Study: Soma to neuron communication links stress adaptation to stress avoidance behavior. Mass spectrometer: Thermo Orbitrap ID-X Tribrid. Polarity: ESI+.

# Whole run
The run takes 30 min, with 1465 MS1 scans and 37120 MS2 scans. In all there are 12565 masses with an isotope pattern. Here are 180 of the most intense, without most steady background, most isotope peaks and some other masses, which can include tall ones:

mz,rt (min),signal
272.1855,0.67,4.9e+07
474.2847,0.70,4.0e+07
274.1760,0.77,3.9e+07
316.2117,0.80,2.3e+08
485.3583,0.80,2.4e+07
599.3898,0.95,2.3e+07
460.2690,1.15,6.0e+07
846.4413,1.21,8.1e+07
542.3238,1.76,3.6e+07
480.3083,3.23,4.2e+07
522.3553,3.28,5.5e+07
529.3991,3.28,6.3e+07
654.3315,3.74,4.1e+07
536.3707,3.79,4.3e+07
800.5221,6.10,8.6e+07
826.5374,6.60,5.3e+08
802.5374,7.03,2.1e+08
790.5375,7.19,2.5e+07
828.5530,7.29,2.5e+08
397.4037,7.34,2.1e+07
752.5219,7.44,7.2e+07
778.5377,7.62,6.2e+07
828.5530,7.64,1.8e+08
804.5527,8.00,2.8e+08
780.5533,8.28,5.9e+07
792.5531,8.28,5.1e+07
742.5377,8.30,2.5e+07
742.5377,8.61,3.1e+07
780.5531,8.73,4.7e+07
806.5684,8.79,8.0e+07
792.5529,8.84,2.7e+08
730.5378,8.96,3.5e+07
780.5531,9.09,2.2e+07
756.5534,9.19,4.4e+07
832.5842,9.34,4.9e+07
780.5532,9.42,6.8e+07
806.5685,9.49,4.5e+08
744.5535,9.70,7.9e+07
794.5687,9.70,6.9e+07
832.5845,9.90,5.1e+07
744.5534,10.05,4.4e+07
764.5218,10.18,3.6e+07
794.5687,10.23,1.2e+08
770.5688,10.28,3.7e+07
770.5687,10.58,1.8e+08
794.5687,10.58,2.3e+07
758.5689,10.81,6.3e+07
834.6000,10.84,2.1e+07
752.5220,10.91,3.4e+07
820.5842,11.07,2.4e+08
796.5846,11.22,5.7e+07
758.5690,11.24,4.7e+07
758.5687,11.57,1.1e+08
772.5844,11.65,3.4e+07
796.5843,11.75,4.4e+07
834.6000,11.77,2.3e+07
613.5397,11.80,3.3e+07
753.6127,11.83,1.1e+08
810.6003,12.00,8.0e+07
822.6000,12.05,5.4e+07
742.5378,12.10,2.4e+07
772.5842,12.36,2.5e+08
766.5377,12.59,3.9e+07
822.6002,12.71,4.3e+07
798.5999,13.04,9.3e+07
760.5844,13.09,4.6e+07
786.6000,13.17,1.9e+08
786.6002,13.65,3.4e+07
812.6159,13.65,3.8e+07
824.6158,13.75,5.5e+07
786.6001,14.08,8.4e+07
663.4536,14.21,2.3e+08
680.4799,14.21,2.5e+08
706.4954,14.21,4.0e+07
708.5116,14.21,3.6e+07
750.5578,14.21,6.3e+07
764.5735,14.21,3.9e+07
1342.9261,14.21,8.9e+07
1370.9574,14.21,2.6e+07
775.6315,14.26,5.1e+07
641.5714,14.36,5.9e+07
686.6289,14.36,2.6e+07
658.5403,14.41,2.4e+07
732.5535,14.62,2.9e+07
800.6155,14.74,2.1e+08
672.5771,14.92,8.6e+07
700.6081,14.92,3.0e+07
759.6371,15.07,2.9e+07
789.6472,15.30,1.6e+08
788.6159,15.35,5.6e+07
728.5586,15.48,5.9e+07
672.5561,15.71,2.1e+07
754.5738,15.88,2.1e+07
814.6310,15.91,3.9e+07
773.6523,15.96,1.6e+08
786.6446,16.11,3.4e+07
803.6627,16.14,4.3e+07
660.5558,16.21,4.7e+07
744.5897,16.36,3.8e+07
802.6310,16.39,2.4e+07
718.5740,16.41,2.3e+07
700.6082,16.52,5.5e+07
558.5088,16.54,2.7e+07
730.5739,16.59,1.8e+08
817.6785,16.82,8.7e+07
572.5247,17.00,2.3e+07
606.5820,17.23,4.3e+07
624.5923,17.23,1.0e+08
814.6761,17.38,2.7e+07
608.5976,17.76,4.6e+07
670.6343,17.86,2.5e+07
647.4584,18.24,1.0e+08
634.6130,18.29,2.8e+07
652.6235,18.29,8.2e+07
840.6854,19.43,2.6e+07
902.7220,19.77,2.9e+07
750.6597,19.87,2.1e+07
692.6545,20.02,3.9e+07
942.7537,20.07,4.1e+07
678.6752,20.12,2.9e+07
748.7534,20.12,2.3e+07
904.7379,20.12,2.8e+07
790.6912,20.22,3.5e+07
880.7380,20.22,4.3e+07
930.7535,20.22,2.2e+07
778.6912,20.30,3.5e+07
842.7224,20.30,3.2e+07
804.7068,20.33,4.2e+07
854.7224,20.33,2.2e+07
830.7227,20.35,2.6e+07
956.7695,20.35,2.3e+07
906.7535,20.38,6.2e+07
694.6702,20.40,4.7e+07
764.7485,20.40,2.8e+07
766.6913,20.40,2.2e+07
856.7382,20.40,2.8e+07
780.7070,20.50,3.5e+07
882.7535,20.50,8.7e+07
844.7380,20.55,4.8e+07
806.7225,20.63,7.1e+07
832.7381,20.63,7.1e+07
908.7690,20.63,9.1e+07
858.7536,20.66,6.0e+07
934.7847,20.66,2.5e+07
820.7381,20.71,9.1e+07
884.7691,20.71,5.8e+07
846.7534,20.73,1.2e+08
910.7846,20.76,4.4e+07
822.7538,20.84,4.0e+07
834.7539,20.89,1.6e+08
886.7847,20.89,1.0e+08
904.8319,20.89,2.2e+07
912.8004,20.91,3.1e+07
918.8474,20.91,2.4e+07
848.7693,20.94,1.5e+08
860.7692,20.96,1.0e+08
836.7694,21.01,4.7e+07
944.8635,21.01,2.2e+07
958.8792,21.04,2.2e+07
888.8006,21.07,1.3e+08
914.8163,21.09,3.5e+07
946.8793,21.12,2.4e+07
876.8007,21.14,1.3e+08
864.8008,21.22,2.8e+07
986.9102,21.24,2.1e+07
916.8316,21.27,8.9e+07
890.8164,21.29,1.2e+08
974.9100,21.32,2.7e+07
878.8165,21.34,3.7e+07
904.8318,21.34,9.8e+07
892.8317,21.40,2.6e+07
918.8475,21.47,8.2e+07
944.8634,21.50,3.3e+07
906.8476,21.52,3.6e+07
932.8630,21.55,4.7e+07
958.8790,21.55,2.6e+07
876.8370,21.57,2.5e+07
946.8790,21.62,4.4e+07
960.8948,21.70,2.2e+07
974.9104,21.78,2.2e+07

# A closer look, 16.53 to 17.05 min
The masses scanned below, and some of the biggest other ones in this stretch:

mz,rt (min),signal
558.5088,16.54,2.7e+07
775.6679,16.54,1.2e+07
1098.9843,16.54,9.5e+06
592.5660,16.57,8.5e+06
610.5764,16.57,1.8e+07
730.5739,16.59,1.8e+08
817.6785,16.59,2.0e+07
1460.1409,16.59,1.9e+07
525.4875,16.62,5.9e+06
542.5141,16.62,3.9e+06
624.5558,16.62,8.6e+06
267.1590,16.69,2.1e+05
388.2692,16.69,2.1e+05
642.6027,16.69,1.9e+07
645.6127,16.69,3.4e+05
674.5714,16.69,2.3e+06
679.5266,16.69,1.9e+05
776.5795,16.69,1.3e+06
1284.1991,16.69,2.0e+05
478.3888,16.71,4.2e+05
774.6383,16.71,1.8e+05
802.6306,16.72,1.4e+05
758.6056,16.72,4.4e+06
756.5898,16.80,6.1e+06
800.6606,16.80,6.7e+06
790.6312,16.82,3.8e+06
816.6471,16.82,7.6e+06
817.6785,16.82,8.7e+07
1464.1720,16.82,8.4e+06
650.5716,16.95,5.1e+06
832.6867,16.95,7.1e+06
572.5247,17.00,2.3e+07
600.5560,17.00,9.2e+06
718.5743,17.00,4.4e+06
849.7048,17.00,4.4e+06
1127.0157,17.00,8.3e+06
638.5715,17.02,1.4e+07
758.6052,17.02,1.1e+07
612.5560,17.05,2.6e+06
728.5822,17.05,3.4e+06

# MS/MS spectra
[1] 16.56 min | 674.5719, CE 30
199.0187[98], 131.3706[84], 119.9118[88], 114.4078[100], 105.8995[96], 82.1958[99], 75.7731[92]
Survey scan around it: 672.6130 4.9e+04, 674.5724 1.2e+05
Composition C42H76NO5+; not identified further. A better scan would help confirm this. Some main peaks are unassigned, so the spectrum may be mixed.

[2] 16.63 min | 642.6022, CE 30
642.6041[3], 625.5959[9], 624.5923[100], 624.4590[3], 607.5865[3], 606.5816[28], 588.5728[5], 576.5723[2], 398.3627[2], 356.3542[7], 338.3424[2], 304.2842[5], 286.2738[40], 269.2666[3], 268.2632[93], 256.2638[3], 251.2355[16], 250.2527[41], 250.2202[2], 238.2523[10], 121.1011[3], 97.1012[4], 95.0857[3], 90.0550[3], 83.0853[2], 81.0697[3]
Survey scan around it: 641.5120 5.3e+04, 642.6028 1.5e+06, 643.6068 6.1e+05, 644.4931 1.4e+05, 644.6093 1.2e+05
[M+H]+ of Cer 39:0;O4, C39H79NO5. Estimated probability 0.99.
Peak assignments: 238.2523 C16H32N+; 250.2527 C17H32N+; 251.2355 C17H31O+; 268.2632 C17H34NO+; 286.2738 C17H36NO2+; 304.2842 C17H38NO3+; 606.5816 C39H76NO3+ (2 H2O lost); 624.5923 C39H78NO4+ (H2O lost); 642.6041 C39H80NO5+ (precursor)

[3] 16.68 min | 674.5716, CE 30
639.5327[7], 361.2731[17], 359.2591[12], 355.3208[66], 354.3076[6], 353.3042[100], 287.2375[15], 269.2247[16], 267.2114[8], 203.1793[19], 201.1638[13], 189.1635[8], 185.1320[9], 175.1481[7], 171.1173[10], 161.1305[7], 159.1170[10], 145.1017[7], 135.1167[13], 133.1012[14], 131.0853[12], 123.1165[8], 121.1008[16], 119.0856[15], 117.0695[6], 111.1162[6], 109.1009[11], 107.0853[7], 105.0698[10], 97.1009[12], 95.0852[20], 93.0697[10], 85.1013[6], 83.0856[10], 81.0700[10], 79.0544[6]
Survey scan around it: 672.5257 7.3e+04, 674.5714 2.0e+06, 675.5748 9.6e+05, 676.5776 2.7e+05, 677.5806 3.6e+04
diacylglycerol; DG 39:5; C42H72O5; [M+NH4]+.
Peak assignments: 79.0544 C6H7+; 81.0700 C6H9+; 83.0856 C6H11+; 85.1013 C6H13+; 93.0697 C7H9+; 95.0852 C7H11+; 97.1009 C7H13+; 105.0698 C8H9+; 107.0853 C8H11+; 109.1009 C8H13+; 111.1162 C8H15+; 117.0695 C9H9+; 119.0856 C9H11+; 121.1008 C9H13+; 123.1165 C9H15+; 131.0853 C10H11+; 133.1012 C10H13+; 135.1167 C10H15+; 145.1017 C11H13+; 159.1170 C12H15+; 171.1173 C13H15+; 175.1481 C13H19+; 185.1320 C14H17+; 189.1635 C14H21+; 201.1638 C15H21+; 203.1793 C15H23+; 353.3042 C22H41O3+; 355.3208 C22H43O3+; 359.2591 C26H33N+•; 361.2731 C23H37O3+; 639.5327 C42H71O4+ (H2O + NH3 lost)

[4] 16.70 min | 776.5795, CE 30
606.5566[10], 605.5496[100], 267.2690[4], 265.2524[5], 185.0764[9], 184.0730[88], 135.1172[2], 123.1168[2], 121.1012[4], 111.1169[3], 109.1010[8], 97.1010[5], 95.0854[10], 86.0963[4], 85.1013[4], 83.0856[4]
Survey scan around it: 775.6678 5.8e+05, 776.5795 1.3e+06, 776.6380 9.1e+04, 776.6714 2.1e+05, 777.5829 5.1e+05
[M+H]+ of PS O-36:1, C42H82NO9P. Estimated probability 0.96.
Peak assignments: 95.0854 C7H11+; 97.1010 C7H13+; 109.1010 C8H13+; 184.0730 C5H15NO4P+; 265.2524 C18H33O+; 605.5496 C39H73O4+; 606.5566 C35H77NO4P+

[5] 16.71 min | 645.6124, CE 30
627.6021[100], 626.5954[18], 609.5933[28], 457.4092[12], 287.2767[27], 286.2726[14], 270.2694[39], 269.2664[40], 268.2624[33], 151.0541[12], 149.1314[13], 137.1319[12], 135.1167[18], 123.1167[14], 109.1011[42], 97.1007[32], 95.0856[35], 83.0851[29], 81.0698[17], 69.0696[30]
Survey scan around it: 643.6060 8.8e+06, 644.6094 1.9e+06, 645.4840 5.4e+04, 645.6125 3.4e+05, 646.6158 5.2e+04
Fragments with one fitting formula: 151.0541 C12H7+, 137.1319 C10H17+, 135.1167 C10H15+, 123.1167 C9H15+, 109.1011 C8H13+, 97.1007 C7H13+, 95.0856 C7H11+, 83.0851 C6H11+, 81.0698 C6H9+, 69.0696 C5H9+.

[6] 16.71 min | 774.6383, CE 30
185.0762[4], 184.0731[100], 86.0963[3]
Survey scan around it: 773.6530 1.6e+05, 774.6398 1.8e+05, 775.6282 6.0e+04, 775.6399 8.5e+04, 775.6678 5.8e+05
ether phosphatidylcholine; PC O-36:1; C44H88NO7P; [M+H]+.
Peak assignments: 184.0731 C5H15NO4P+

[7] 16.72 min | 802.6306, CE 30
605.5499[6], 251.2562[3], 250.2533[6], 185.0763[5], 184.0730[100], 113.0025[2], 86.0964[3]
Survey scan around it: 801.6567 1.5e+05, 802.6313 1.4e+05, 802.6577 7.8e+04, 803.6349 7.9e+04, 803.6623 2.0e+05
C45H89NO8P+; most likely C45H88NO8P as [M+H]+. No structure assigned. Estimated probability 0.94. Class: Glycerophospholipids.
Peak assignments: 184.0730 C5H15NO4P+; 250.2533 C17H32N+; 605.5499 C39H73O4+

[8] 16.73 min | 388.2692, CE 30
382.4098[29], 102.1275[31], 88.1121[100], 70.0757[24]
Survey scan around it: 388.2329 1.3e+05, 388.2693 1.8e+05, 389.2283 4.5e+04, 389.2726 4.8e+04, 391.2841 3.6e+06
Ion formula probably C20H38NO6+. Another ion of the same compound would help confirm this. Estimated probability 0.75. The spectrum may be mixed.
Peak assignments: 88.1121 C5H14N+; 102.1275 C6H16N+

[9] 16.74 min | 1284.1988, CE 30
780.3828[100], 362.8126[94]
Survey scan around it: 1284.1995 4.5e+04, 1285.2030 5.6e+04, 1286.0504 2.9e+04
Ion formula probably C78H159N2O10+. Another ion of the same compound would help confirm this. Some main peaks are unassigned, so the spectrum may be mixed.

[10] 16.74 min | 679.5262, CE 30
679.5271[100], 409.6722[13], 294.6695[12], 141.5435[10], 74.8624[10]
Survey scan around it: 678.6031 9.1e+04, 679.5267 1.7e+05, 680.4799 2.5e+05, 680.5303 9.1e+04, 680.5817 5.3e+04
Elutes with scan 3, and together they fit one molecule, C42H72O5, as [M+NH4]+ there and [M+Na]+ here. That would make the ion C42H72NaO5+.

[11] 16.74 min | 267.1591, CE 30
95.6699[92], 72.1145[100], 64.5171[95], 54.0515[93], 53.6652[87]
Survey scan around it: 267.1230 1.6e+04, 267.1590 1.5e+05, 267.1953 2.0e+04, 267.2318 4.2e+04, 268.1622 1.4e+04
Composition C15H23O4+; not identified further. A better scan would help confirm this. Some main peaks are unassigned, so the spectrum may be mixed.

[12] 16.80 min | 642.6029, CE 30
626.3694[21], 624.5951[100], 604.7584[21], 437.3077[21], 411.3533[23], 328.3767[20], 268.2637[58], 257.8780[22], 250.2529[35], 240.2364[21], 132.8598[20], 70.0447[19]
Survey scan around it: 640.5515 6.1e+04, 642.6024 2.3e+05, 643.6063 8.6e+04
Ion formula probably C39H80NO5+.

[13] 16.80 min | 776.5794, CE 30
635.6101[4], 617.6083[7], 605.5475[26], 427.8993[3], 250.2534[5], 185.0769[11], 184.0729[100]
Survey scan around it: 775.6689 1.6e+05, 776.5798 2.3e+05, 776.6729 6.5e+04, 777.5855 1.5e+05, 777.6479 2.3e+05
Probably PS O-36:1, C42H82NO9P, as [M+H]+. A better scan would help confirm this. Estimated probability 0.89.
Peak assignments: 184.0729 C5H15NO4P+; 605.5475 C39H73O4+

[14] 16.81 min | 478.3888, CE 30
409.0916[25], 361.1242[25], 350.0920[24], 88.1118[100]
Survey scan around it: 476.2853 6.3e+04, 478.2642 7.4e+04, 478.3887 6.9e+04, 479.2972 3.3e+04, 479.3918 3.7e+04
Ion formula probably C29H52NO4+. Estimated probability 0.89. Class: Steroids and steroid derivatives. The spectrum may be mixed.
Peak assignments: 88.1118 C5H14N+

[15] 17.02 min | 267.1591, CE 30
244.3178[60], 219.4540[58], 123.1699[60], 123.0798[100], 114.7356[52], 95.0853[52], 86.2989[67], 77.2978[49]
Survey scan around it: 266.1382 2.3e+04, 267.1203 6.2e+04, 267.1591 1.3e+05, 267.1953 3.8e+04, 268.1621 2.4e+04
Ion formula probably C15H23O4+. A better scan would help confirm this. Some main peaks are unassigned, so the spectrum may be mixed.

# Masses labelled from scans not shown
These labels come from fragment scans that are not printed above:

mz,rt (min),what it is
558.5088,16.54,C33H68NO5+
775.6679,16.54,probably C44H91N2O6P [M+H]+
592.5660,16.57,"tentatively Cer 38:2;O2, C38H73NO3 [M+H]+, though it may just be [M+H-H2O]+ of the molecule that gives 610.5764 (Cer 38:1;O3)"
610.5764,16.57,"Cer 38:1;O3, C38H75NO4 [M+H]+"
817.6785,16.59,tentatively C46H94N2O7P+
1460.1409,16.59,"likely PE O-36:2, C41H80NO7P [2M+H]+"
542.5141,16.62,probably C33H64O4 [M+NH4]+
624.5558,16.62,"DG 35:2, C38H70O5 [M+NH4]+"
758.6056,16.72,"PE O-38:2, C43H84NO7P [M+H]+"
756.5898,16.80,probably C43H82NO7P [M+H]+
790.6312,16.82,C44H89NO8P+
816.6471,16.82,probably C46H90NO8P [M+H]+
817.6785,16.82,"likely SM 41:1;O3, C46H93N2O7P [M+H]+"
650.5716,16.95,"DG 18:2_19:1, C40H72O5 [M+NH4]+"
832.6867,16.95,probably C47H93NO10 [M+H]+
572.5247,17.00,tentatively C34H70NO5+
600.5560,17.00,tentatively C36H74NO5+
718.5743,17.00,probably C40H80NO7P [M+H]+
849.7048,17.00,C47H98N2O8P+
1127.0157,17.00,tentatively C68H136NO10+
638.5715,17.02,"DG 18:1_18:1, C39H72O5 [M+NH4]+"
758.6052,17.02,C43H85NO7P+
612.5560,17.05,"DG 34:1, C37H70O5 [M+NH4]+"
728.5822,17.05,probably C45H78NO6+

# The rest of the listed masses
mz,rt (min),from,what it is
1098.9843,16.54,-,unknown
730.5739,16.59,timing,probably [M+H]+ of the molecule that gives 1460.1409 (likely PE O-36:2)
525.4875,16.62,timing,probably [M+H]+ of the molecule that gives 542.5141 (C33H64O4)
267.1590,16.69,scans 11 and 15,probably C15H23O4+ (the spectrum may be mixed)
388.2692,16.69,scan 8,tentatively C20H38NO6+ (the spectrum may be mixed)
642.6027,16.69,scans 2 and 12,"Cer 39:0;O4, C39H79NO5 [M+H]+"
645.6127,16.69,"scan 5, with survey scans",probably an isotope peak of 642.6027
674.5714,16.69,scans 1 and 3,"DG 39:5, C42H72O5 [M+NH4]+"
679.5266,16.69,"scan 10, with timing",probably [M+Na]+ of the molecule that gives 674.5714 (DG 39:5)
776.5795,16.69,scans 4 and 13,"PS O-36:1, C42H82NO9P [M+H]+"
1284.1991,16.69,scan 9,tentatively C78H159N2O10+ (the spectrum may be mixed)
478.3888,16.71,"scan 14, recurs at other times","tentatively C29H52NO4+ (the spectrum may be mixed) (perhaps background, or a peak's tail)"
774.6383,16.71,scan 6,"PC O-36:1, C44H88NO7P [M+H]+"
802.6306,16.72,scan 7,probably C45H88NO8P [M+H]+
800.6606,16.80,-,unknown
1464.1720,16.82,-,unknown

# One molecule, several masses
- At 16.59 min, 2 masses probably come from one molecule, likely PE O-36:2 (C41H80NO7P): 1460.1409 [2M+H]+ and 730.5739 [M+H]+.
- At 16.62 min, 2 masses probably come from one molecule, C33H64O4: 542.5141 [M+NH4]+ and 525.4875 [M+H]+.
- At 16.69 min, 2 masses probably come from one molecule, DG 39:5 (C42H72O5): 674.5714 [M+NH4]+ and 679.5266 [M+Na]+.